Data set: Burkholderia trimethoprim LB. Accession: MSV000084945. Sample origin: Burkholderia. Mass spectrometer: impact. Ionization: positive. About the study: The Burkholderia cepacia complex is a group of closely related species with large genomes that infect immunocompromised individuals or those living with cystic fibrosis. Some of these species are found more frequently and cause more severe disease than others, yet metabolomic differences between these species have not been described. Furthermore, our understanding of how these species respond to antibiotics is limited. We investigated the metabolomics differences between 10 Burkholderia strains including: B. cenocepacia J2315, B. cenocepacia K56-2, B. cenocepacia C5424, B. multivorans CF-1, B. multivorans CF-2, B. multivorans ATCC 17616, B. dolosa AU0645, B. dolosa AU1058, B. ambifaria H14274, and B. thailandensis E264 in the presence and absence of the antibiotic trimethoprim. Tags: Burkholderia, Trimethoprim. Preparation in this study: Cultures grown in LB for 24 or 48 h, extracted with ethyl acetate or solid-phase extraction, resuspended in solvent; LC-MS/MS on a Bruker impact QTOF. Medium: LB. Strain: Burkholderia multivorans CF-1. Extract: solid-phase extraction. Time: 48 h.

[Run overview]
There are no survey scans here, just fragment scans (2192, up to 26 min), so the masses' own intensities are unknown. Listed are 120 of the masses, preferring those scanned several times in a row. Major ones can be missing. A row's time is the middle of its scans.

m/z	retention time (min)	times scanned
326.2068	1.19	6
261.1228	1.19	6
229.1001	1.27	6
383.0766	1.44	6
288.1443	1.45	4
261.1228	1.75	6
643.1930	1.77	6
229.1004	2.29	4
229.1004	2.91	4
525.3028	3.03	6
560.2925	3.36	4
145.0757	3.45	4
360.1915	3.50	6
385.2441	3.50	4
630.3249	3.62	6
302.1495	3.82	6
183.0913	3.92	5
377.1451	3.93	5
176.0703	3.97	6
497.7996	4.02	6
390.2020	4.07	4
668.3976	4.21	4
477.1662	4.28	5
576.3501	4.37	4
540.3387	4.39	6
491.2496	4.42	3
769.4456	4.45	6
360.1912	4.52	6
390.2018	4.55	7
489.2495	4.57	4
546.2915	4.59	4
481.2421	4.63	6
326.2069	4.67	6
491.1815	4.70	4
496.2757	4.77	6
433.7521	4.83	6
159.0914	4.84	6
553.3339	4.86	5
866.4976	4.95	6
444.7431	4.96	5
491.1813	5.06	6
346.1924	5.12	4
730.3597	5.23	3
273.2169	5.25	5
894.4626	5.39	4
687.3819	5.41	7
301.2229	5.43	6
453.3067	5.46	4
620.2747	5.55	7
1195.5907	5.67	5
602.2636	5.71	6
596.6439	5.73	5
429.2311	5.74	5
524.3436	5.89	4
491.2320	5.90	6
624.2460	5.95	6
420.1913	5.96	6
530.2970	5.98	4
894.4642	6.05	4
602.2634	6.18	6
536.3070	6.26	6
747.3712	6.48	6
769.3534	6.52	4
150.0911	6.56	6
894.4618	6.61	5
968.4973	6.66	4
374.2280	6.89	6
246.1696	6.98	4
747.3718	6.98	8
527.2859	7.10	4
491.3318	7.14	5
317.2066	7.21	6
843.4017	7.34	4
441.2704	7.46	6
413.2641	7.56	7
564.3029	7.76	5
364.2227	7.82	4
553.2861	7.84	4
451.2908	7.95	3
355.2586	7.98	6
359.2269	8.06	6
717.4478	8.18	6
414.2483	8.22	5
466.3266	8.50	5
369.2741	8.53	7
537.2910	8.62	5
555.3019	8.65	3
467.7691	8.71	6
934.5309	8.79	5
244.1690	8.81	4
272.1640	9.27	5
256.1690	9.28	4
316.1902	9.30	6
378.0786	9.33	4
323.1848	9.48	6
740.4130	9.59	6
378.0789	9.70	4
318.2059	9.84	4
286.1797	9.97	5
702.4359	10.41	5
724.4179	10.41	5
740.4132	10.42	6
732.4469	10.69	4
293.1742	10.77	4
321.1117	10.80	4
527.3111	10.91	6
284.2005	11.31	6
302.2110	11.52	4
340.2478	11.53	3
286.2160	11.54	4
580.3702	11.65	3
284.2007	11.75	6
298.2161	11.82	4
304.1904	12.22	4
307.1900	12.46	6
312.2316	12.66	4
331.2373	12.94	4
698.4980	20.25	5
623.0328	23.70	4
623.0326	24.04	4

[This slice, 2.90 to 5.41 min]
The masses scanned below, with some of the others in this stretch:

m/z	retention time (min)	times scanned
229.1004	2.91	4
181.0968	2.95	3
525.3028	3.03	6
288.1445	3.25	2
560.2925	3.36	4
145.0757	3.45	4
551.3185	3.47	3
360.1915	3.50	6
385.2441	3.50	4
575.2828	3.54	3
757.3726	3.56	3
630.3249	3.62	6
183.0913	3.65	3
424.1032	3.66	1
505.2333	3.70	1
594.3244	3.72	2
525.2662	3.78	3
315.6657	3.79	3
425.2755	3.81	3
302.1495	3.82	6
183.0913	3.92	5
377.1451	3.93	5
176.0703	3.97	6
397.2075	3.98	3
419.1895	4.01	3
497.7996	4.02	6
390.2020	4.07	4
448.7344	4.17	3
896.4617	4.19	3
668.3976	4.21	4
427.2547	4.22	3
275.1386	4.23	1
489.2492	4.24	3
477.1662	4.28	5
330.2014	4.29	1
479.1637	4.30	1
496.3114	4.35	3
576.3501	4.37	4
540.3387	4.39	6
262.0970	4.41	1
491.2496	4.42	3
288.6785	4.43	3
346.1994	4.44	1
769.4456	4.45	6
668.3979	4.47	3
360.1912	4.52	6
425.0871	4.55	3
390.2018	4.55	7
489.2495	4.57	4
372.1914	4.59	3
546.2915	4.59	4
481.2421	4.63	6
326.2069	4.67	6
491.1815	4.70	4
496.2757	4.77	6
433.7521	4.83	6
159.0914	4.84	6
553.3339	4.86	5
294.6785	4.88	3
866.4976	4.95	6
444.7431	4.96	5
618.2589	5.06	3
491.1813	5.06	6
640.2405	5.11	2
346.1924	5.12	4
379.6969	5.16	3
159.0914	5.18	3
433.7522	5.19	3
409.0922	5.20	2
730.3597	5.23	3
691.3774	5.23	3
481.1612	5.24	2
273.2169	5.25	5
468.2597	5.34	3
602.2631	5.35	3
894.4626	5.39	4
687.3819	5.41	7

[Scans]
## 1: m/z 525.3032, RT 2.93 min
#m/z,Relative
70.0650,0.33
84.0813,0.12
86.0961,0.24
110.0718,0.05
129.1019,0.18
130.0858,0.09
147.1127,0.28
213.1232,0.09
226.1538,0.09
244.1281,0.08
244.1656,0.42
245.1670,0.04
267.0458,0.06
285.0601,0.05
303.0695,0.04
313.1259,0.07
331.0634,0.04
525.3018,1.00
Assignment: Best ion formula, uncertain: C24H41N6O7+. Estimated probability 0.64.
Peak formulas, by exact mass:
  m/z 70.0650 C4H8N+
  m/z 84.0813 C5H10N+
  m/z 86.0961 C5H12N+
  m/z 110.0718 C5H8N3+
  m/z 129.1019 C6H13N2O+
  m/z 130.0858 C6H12NO2+
  m/z 147.1127 C6H15N2O2+
  m/z 213.1232 C10H17N2O3+
  m/z 244.1281 C10H18N3O4+
  m/z 244.1656 C11H22N3O3+
  m/z 313.1259 C11H17N6O5+
  m/z 525.3018 C24H41N6O7+ (precursor)

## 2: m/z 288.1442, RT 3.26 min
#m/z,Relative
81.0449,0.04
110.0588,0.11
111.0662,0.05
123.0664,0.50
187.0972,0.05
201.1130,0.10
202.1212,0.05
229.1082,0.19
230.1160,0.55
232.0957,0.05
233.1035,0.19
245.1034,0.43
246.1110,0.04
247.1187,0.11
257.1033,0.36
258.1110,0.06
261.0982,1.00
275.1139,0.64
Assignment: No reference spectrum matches. Formula: undetermined. Precursor loses CH5N to 257.1033. By mass alone: 123.0664 C5H7N4+.

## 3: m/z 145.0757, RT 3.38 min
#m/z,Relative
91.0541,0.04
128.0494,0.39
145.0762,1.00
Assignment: C9H9N2+; most likely C9H8N2 as [M+H]+. No structure assigned. Estimated probability 0.99.
Peak formulas, by exact mass:
  m/z 91.0541 C7H7+
  m/z 128.0494 C9H6N+
  m/z 145.0762 C9H9N2+ (precursor)
Chance of each structure for C9H8N2 [M+H]+:
  2-aminoquinoline, Nc1ccc2ccccc2n1 0.13
  isoquinolin-1-amine, Nc1nccc2ccccc12 0.06
  none of these 0.81

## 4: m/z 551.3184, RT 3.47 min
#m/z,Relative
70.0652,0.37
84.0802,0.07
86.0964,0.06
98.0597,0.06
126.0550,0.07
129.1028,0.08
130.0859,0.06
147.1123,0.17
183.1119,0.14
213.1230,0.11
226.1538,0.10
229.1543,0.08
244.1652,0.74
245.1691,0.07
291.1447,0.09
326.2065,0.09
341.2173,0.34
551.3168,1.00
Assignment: C26H43N6O7+; most likely C26H42N6O7 as [M+H]+. No structure assigned. Estimated probability 0.83. Likely class: Polypeptides.
Peak formulas, by exact mass:
  m/z 70.0652 C4H8N+
  m/z 84.0802 C5H10N+
  m/z 86.0964 C5H12N+
  m/z 98.0597 C5H8NO+
  m/z 126.0550 C6H8NO2+
  m/z 129.1028 C6H13N2O+
  m/z 130.0859 C6H12NO2+
  m/z 147.1123 C6H15N2O2+
  m/z 183.1119 C9H15N2O2+
  m/z 213.1230 C10H17N2O3+
  m/z 229.1543 C11H21N2O3+
  m/z 244.1652 C11H22N3O3+
  m/z 291.1447 C14H19N4O3+
  m/z 326.2065 C16H28N3O4+
  m/z 341.2173 C16H29N4O4+
  m/z 551.3168 C26H43N6O7+ (precursor)

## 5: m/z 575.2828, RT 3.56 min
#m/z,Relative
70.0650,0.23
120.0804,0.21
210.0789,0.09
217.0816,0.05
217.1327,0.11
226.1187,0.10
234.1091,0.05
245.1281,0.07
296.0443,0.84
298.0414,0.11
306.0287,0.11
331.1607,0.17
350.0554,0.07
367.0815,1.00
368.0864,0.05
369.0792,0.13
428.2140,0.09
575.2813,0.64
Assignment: Composition C27H39N6O8+; not identified further. Estimated probability 0.99.
Peak formulas, by exact mass:
  m/z 70.0650 C4H8N+
  m/z 120.0804 C8H10N+
  m/z 217.0816 C8H13N2O5+
  m/z 217.1327 C13H17N2O+
  m/z 226.1187 C10H16N3O3+
  m/z 234.1091 C8H16N3O5+
  m/z 245.1281 C14H17N2O2+
  m/z 298.0414 C9H8N5O7+
  m/z 331.1607 C13H23N4O6+
  m/z 369.0792 C12H13N6O8+
  m/z 428.2140 C18H30N5O7+
  m/z 575.2813 C27H39N6O8+ (precursor)

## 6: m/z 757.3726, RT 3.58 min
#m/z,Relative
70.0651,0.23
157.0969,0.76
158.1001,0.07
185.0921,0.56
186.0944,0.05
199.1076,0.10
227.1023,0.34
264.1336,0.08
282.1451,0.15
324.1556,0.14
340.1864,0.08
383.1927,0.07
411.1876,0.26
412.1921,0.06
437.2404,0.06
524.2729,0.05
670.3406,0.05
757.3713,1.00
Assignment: C32H53N8O13+; most likely C32H52N8O13 as [M+H]+. No structure assigned. Estimated probability 0.77.
Peak formulas, by exact mass:
  m/z 70.0651 C4H8N+
  m/z 157.0969 C7H13N2O2+
  m/z 185.0921 C8H13N2O3+
  m/z 199.1076 C9H15N2O3+
  m/z 227.1023 C10H15N2O4+
  m/z 264.1336 C13H18N3O3+
  m/z 340.1864 C16H26N3O5+
  m/z 670.3406 C29H48N7O11+
  m/z 757.3713 C32H53N8O13+ (precursor)

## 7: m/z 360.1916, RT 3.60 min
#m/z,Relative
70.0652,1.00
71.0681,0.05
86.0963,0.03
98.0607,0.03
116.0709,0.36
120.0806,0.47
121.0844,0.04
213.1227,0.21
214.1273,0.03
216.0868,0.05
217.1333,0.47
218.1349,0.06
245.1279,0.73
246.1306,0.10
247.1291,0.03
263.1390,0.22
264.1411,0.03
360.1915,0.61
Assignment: [M+H]+ of C19H25N3O4; probably Phe-Pro-Pro, NC(Cc1ccccc1)C(=O)N1CCCC1C(=O)N1CCCC1C(=O)O or a near isomer. Estimated probability 0.75.
Peak formulas, by exact mass:
  m/z 70.0652 C4H8N+
  m/z 116.0709 C5H10NO2+
  m/z 120.0806 C8H10N+
  m/z 213.1227 C10H17N2O3+
  m/z 217.1333 C13H17N2O+
  m/z 245.1279 C14H17N2O2+
  m/z 263.1390 C14H19N2O3+
  m/z 360.1915 C19H26N3O4+ (precursor)

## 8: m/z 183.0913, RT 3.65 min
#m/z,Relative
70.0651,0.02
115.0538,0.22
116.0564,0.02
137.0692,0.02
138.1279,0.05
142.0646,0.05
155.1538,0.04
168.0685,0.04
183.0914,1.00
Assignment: Likely Harman, Cc1nccc2c1[nH]c1ccccc12 (C12H10N2, [M+H]+). Estimated probability 0.86.
Peak formulas, by exact mass:
  m/z 115.0538 C9H7+
  m/z 142.0646 C10H8N+
  m/z 168.0685 C11H8N2+•
  m/z 183.0914 C12H11N2+ (precursor)
Chance of each structure for C12H10N2 [M+H]+:
  Harman, Cc1nccc2c1[nH]c1ccccc12 0.86
  none of these 0.14

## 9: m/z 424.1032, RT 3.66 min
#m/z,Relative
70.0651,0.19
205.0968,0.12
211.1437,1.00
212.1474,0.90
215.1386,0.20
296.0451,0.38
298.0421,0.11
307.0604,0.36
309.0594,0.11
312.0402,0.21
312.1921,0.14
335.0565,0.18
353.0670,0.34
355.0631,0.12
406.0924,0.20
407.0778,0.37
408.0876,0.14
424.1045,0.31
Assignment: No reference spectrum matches. Formula: undetermined. Precursor loses NH3 to 407.0778, H2O to 406.0924. By mass alone: 70.0651 C4H8N+.

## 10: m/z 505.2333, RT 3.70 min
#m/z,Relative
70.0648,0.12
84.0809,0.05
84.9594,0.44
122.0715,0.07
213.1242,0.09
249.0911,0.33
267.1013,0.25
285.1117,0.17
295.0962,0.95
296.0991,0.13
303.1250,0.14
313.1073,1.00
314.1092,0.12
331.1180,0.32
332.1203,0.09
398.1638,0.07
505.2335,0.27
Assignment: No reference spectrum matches. Formula: undetermined. By mass alone: 122.0715 C6H8N3+, 70.0648 C4H8N+.

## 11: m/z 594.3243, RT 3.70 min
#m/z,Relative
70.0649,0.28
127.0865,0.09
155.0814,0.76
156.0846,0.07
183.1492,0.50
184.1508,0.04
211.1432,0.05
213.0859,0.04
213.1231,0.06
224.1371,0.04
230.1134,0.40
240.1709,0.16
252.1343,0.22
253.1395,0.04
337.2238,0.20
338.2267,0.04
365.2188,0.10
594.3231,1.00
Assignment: Tentatively CCC(C)C(NC(=O)C1CCCN1C(=O)CNC(=O)C1CCCN1)C(=O)N1CCCC1C(=O)NC(CC(N)=O)C(=O)O or a related isomer (C27H43N7O8, [M+H]+). Estimated probability 0.60.
Peak formulas, by exact mass:
  m/z 70.0649 C4H8N+
  m/z 127.0865 C6H11N2O+
  m/z 155.0814 C7H11N2O2+
  m/z 183.1492 C10H19N2O+
  m/z 211.1432 C11H19N2O2+
  m/z 213.0859 C9H13N2O4+
  m/z 213.1231 C10H17N2O3+
  m/z 230.1134 C9H16N3O4+
  m/z 240.1709 C12H22N3O2+
  m/z 252.1343 C12H18N3O3+
  m/z 337.2238 C17H29N4O3+
  m/z 365.2188 C18H29N4O4+
  m/z 594.3231 C27H44N7O8+ (precursor)

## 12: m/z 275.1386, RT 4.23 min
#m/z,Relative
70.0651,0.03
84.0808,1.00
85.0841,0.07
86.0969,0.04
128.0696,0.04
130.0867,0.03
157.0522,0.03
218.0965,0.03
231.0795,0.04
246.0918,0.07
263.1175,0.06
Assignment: Best ion formula, uncertain: C15H19N2O3+. Estimated probability 0.73.
Peak formulas, by exact mass:
  m/z 84.0808 C5H10N+
  m/z 128.0696 C6H10NO2+

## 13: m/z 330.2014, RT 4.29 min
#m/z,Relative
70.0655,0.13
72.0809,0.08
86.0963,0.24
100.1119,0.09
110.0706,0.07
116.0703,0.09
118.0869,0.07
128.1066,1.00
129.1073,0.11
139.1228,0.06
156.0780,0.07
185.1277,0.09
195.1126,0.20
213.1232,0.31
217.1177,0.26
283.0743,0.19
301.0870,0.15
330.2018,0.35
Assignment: C15H28N3O5+; most likely C15H27N3O5 as [M+H]+. No structure assigned. Estimated probability 0.82.
Peak formulas, by exact mass:
  m/z 70.0655 C4H8N+
  m/z 72.0809 C4H10N+
  m/z 86.0963 C5H12N+
  m/z 100.1119 C6H14N+
  m/z 110.0706 C5H8N3+
  m/z 116.0703 C5H10NO2+
  m/z 118.0869 C5H12NO2+
  m/z 128.1066 C7H14NO+
  m/z 139.1228 C8H15N2+
  m/z 185.1277 C9H17N2O2+
  m/z 195.1126 C10H15N2O2+
  m/z 213.1232 C10H17N2O3+
  m/z 217.1177 C9H17N2O4+
  m/z 330.2018 C15H28N3O5+ (precursor)

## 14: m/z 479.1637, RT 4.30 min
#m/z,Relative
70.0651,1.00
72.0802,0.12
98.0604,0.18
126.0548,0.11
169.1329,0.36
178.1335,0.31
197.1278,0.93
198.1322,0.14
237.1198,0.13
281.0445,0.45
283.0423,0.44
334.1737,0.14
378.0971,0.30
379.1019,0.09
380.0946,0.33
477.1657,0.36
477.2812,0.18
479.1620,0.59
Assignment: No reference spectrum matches. Formula: undetermined. By mass alone: 169.1329 C9H17N2O+, 126.0548 C6H8NO2+, 98.0604 C5H8NO+, 72.0802 C4H10N+, 70.0651 C4H8N+.

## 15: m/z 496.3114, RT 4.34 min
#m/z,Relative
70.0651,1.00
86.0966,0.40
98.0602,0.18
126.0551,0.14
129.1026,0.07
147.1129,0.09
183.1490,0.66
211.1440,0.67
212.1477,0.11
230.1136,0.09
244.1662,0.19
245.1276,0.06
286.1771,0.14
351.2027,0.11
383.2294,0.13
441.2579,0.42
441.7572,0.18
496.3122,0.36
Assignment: C24H42N5O6+; most likely C24H41N5O6 as [M+H]+. No structure assigned. Estimated probability 0.79.
Peak formulas, by exact mass:
  m/z 70.0651 C4H8N+
  m/z 86.0966 C5H12N+
  m/z 98.0602 C5H8NO+
  m/z 126.0551 C6H8NO2+
  m/z 129.1026 C6H13N2O+
  m/z 147.1129 C6H15N2O2+
  m/z 183.1490 C10H19N2O+
  m/z 211.1440 C11H19N2O2+
  m/z 230.1136 C9H16N3O4+
  m/z 244.1662 C11H22N3O3+
  m/z 245.1276 C14H17N2O2+
  m/z 351.2027 C17H27N4O4+
  m/z 383.2294 C18H31N4O5+
  m/z 441.2579 C20H35N5O6+•
  m/z 496.3122 C24H42N5O6+ (precursor)
Chance of each structure for C24H41N5O6 [M+H]+:
  CCC(C)C(N)C(=O)N1CCCC1C(=O)N1CCCC1C(=O)NC(CCCCNC(C)=O)C(=O)O (in silico) 0.09
  CC(=O)NCCCCC(NC(=O)C1CCCN1C(=O)C1CCCN1C(=O)C(N)CC(C)C)C(=O)O (in silico) 0.03
  none of these 0.88

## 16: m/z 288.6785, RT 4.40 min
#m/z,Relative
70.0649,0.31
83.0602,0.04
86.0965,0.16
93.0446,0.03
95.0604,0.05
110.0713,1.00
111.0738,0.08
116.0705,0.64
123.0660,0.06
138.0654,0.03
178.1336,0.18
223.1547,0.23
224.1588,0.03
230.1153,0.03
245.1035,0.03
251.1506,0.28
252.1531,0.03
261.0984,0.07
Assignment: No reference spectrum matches. Formula: undetermined. By mass alone: 86.0965 C5H12N+, 70.0649 C4H8N+.

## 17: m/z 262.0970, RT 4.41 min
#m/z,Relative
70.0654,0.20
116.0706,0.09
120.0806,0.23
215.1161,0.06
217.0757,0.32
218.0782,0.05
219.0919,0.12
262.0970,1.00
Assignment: C16H12N3O+; most likely C16H11N3O as [M+H]+. No structure assigned.

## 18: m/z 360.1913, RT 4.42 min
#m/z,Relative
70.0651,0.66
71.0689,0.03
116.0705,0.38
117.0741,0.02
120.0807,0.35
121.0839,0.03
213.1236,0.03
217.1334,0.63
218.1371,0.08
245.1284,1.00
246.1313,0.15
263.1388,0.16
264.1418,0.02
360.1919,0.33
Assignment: [M+H]+ of C19H25N3O4; probably Phe-Pro-Pro, NC(Cc1ccccc1)C(=O)N1CCCC1C(=O)N1CCCC1C(=O)O or a near isomer. Estimated probability 0.74. Likely class: Polypeptides.
Peak formulas, by exact mass:
  m/z 70.0651 C4H8N+
  m/z 116.0705 C5H10NO2+
  m/z 120.0807 C8H10N+
  m/z 217.1334 C13H17N2O+
  m/z 245.1284 C14H17N2O2+
  m/z 263.1388 C14H19N2O3+
  m/z 360.1919 C19H26N3O4+ (precursor)

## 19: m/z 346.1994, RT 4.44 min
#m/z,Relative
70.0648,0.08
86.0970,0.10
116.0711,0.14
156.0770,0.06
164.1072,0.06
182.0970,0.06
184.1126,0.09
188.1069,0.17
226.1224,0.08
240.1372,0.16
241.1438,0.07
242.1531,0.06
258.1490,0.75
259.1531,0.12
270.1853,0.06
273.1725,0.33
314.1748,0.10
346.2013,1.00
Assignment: Best ion formula, uncertain: C20H28NO4+. Estimated probability 0.75.
Peak formulas, by exact mass:
  m/z 70.0648 C4H8N+
  m/z 86.0970 C5H12N+
  m/z 116.0711 C5H10NO2+
  m/z 164.1072 C10H14NO+
  m/z 182.0970 C13H12N+
  m/z 184.1126 C13H14N+
  m/z 188.1069 C12H14NO+
  m/z 226.1224 C15H16NO+
  m/z 240.1372 C16H18NO+
  m/z 241.1438 C13H21O4+
  m/z 242.1531 C16H20NO+
  m/z 258.1490 C16H20NO2+
  m/z 270.1853 C18H24NO+
  m/z 273.1725 C17H23NO2+•
  m/z 314.1748 C19H24NO3+
  m/z 346.2013 C20H28NO4+ (precursor)

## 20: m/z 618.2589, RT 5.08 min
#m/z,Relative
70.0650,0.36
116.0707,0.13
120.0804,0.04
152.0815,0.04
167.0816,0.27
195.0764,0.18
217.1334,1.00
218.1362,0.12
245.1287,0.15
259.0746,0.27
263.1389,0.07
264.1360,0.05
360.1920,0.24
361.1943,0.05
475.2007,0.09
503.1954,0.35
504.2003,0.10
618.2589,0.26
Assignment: C29H40N5O8S+; most likely C29H39N5O8S as [M+H]+. No structure assigned. Estimated probability 0.98.
Peak formulas, by exact mass:
  m/z 70.0650 C4H8N+
  m/z 116.0707 C5H10NO2+
  m/z 120.0804 C8H10N+
  m/z 152.0815 C7H10N3O+
  m/z 167.0816 C8H11N2O2+
  m/z 195.0764 C9H11N2O3+
  m/z 217.1334 C13H17N2O+
  m/z 245.1287 C14H17N2O2+
  m/z 263.1389 C14H19N2O3+
  m/z 360.1920 C19H26N3O4+
  m/z 475.2007 C23H31N4O5S+
  m/z 503.1954 C24H31N4O6S+
  m/z 618.2589 C29H40N5O8S+ (precursor)
Chance of each structure for C29H39N5O8S [M+H]+:
  CS(=O)CCC(NC(=O)C1CCC(=O)N1)C(=O)N1CCCC1C(=O)NC(Cc1ccccc1)C(=O)N1CCCC1C(=O)O (in silico) 0.12
  none of these 0.88

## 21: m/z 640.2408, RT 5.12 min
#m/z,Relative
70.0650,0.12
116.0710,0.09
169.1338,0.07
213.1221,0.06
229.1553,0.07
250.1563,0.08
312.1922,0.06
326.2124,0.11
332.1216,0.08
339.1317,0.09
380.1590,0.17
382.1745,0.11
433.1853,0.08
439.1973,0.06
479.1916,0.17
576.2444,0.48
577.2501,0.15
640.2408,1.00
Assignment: Elutes with scan 20, and the two masses fit one molecule, C29H39N5O8S, as [M+H]+ there and [M+Na]+ here. So this ion is probably C29H39N5NaO8S+.
Peak formulas, by exact mass:
  m/z 70.0650 C4H8N+
  m/z 116.0710 C5H10NO2+
  m/z 169.1338 C9H17N2O+
  m/z 213.1221 C8H15N5O2+•
  m/z 250.1563 C16H21NNa+
  m/z 339.1317 C17H20N2NaO4+
  m/z 640.2408 C29H39N5NaO8S+ (precursor)

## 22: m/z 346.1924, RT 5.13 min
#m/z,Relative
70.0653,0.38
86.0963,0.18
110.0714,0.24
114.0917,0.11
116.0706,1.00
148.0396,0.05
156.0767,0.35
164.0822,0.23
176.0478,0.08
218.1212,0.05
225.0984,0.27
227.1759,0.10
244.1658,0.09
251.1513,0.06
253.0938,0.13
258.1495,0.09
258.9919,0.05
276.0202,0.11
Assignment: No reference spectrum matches. Formula: undetermined. By mass alone: 156.0767 C6H10N3O2+, 116.0706 C5H10NO2+, 114.0917 C6H12NO+, 110.0714 C5H8N3+, 86.0963 C5H12N+, 70.0653 C4H8N+.

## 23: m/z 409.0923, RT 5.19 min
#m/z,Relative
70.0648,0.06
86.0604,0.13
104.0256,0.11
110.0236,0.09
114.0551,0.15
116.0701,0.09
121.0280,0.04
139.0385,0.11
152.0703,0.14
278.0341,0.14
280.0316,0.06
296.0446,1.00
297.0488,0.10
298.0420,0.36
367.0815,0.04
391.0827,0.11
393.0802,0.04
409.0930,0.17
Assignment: C16H23Cl2N2O6+; most likely C16H22Cl2N2O6 as [M+H]+. No structure assigned. Estimated probability 0.90.
Peak formulas, by exact mass:
  m/z 70.0648 C4H8N+
  m/z 86.0604 C4H8NO+
  m/z 104.0256 C4H7ClN+
  m/z 110.0236 C5H4NO2+
  m/z 114.0551 C5H8NO2+
  m/z 116.0701 C5H10NO2+
  m/z 139.0385 C7H7O3+
  m/z 152.0703 C8H10NO2+
  m/z 278.0341 C11H14Cl2NO3+
  m/z 296.0446 C11H16Cl2NO4+
  m/z 391.0827 C16H21Cl2N2O5+
  m/z 409.0930 C16H23Cl2N2O6+ (precursor)
Chance of each structure for C16H22Cl2N2O6 [M+H]+:
  CC(=O)NC(C)C(=O)NC1C2CC(O)CC(O)=C2C(=O)OC1(C)C(Cl)Cl (in silico) 0.18
  none of these 0.82

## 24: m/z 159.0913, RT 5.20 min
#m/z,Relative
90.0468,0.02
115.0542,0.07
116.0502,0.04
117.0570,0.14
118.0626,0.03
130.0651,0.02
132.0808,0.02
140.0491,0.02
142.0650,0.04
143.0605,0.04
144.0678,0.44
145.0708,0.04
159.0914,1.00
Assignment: C10H11N2+; most likely C10H10N2 as [M+H]+. No structure assigned. Estimated probability 0.98.
Peak formulas, by exact mass:
  m/z 115.0542 C9H7+
  m/z 116.0502 C8H6N+
  m/z 117.0570 C8H7N+•
  m/z 142.0650 C10H8N+
  m/z 143.0605 C9H7N2+
  m/z 144.0678 C9H8N2+•
  m/z 159.0914 C10H11N2+ (precursor)

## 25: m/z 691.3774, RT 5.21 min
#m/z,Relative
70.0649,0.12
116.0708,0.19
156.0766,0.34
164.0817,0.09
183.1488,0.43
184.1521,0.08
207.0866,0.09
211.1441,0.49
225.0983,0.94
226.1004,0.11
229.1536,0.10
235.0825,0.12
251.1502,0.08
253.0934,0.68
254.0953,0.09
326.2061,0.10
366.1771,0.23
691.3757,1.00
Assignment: C32H51N8O9+; most likely C32H50N8O9 as [M+H]+. No structure assigned. Estimated probability 0.94.
Peak formulas, by exact mass:
  m/z 70.0649 C4H8N+
  m/z 116.0708 C5H10NO2+
  m/z 156.0766 C6H10N3O2+
  m/z 164.0817 C8H10N3O+
  m/z 183.1488 C10H19N2O+
  m/z 211.1441 C11H19N2O2+
  m/z 225.0983 C9H13N4O3+
  m/z 229.1536 C11H21N2O3+
  m/z 235.0825 C10H11N4O3+
  m/z 251.1502 C12H19N4O2+
  m/z 366.1771 C16H24N5O5+
  m/z 691.3757 C32H51N8O9+ (precursor)

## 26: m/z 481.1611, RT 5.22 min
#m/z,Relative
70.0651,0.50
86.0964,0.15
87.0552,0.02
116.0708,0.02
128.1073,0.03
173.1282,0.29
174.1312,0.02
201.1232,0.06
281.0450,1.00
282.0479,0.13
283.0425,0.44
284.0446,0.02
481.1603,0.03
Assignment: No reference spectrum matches. Candidate ion formulas, none certain: C26H29N2O3S2+, score 0.09. By mass alone: 173.1282 C8H17N2O2+, 86.0964 C5H12N+, 70.0651 C4H8N+.

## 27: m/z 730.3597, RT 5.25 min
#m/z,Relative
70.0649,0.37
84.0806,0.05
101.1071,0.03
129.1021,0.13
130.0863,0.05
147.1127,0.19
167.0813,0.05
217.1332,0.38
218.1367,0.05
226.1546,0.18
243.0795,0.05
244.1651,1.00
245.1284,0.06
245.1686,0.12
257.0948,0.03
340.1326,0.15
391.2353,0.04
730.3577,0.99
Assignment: C35H52N7O8S+; most likely C35H51N7O8S as [M+H]+. No structure assigned. Estimated probability 0.99.
Peak formulas, by exact mass:
  m/z 70.0649 C4H8N+
  m/z 84.0806 C5H10N+
  m/z 129.1021 C6H13N2O+
  m/z 130.0863 C6H12NO2+
  m/z 147.1127 C6H15N2O2+
  m/z 167.0813 C8H11N2O2+
  m/z 217.1332 C13H17N2O+
  m/z 226.1546 C11H20N3O2+
  m/z 244.1651 C11H22N3O3+
  m/z 245.1284 C14H17N2O2+
  m/z 730.3577 C35H52N7O8S+ (precursor)

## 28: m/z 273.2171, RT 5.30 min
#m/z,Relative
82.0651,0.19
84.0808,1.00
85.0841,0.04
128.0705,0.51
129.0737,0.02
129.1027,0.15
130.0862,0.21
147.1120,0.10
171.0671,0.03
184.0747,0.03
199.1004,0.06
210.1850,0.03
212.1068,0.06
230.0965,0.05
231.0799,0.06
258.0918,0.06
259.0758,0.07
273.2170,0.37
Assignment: [M+H]+ of C14H28N2O3; best candidate, uncertain: Lys-C8:0, CCCCCCCC(=O)NC(CCCCN)C(=O)O. Estimated probability 0.56. Likely class: Carboxylic acids and derivatives.
Peak formulas, by exact mass:
  m/z 82.0651 C5H8N+
  m/z 84.0808 C5H10N+
  m/z 128.0705 C6H10NO2+
  m/z 129.1027 C6H13N2O+
  m/z 130.0862 C6H12NO2+
  m/z 147.1120 C6H15N2O2+
  m/z 273.2170 C14H29N2O3+ (precursor)
Chance of each structure for C14H28N2O3 [M+H]+:
  Lys-C8:0, CCCCCCCC(=O)NC(CCCCN)C(=O)O 0.56
  N(6)-(Octanoyl)lysine, CCCCCCCC(=O)NCCCCC(N)C(=O)O 0.10
  none of these 0.34

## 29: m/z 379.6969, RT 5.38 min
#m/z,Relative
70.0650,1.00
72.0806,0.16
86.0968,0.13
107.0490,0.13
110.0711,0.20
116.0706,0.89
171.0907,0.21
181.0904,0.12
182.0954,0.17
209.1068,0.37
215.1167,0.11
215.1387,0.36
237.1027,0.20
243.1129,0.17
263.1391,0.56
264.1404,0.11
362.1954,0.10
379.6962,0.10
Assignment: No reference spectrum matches. Formula: undetermined. By mass alone: 116.0706 C5H10NO2+, 110.0711 C5H8N3+, 107.0490 C7H7O+, 86.0968 C5H12N+, 72.0806 C4H10N+, 70.0650 C4H8N+.

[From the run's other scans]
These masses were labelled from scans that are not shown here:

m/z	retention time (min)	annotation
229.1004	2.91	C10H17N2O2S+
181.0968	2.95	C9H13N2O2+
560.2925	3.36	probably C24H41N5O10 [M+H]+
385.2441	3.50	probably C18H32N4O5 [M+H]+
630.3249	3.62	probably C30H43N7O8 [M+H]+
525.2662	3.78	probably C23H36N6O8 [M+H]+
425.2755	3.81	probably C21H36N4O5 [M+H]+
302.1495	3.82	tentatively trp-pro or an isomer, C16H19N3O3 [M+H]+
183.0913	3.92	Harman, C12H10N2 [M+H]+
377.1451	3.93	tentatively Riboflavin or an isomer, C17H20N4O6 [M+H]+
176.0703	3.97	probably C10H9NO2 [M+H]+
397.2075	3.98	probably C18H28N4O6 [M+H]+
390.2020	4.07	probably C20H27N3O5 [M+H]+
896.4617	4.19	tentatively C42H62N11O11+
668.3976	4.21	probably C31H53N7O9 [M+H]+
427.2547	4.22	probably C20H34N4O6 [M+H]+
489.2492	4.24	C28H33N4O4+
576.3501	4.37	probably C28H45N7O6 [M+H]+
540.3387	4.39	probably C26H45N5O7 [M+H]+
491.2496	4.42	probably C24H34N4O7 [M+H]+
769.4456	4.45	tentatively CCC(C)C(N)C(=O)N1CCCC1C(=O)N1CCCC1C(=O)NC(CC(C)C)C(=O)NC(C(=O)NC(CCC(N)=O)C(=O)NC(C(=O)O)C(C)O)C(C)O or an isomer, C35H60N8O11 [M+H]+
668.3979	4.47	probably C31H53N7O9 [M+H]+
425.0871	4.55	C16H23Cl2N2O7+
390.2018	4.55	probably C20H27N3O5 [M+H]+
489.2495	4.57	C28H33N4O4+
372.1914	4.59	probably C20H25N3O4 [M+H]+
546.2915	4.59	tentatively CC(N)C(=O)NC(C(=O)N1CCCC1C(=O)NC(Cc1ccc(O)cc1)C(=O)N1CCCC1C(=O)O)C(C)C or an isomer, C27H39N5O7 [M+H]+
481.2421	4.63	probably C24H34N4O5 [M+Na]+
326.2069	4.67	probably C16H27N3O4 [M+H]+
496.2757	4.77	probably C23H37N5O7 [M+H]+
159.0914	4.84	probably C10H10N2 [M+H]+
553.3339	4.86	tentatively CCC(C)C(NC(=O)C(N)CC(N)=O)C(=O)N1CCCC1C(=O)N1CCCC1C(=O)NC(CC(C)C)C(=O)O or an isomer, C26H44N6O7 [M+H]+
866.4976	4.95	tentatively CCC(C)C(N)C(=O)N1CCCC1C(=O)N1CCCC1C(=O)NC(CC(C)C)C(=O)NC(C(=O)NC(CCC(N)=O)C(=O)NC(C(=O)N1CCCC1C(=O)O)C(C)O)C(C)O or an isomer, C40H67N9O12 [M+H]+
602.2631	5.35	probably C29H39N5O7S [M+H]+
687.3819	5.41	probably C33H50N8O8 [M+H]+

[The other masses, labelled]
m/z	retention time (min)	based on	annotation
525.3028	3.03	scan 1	tentatively C24H41N6O7+
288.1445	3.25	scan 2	not assigned
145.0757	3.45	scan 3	probably C9H8N2 [M+H]+
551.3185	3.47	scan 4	probably C26H42N6O7 [M+H]+
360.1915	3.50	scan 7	likely Phe-Pro-Pro or an isomer, C19H25N3O4 [M+H]+
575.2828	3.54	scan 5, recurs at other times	C27H39N6O8+ (perhaps background, or a peak's tail)
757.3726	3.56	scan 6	probably C32H52N8O13 [M+H]+
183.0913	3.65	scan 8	likely Harman, C12H10N2 [M+H]+
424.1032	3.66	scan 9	not assigned
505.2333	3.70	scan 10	not assigned
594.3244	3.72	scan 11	tentatively CCC(C)C(NC(=O)C1CCCN1C(=O)CNC(=O)C1CCCN1)C(=O)N1CCCC1C(=O)NC(CC(N)=O)C(=O)O or an isomer, C27H43N7O8 [M+H]+
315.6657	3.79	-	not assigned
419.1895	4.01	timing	probably [M+Na]+ of the molecule that gives 397.2075 (C18H28N4O6)
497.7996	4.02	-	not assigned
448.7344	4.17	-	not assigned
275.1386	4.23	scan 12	tentatively C15H19N2O3+
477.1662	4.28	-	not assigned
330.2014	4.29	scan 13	probably C15H27N3O5 [M+H]+
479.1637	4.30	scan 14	not assigned
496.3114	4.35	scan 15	probably C24H41N5O6 [M+H]+
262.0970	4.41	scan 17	probably C16H11N3O [M+H]+
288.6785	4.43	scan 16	not assigned
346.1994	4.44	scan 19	tentatively C20H28NO4+
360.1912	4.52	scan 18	likely Phe-Pro-Pro or an isomer, C19H25N3O4 [M+H]+
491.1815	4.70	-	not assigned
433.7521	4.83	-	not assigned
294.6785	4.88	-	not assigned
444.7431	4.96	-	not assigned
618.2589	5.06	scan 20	probably C29H39N5O8S [M+H]+
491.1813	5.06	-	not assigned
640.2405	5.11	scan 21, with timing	probably [M+Na]+ of the molecule that gives 618.2589 (C29H39N5O8S)
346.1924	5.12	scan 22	not assigned
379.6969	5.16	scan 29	not assigned
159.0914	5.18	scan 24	probably C10H10N2 [M+H]+
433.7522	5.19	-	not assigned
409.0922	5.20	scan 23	probably C16H22Cl2N2O6 [M+H]+
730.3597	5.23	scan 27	probably C35H51N7O8S [M+H]+
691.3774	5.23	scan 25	probably C32H50N8O9 [M+H]+
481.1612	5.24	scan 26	not assigned
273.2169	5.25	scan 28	tentatively Lys-C8:0, C14H28N2O3 [M+H]+
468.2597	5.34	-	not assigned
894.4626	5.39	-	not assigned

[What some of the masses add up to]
- At 3.98 min, 2 masses probably come from one molecule, C18H28N4O6: 397.2075 [M+H]+ and 419.1895 [M+Na]+.
- At 5.06 min, 2 masses probably come from one molecule, C29H39N5O8S: 618.2589 [M+H]+ and 640.2405 [M+Na]+.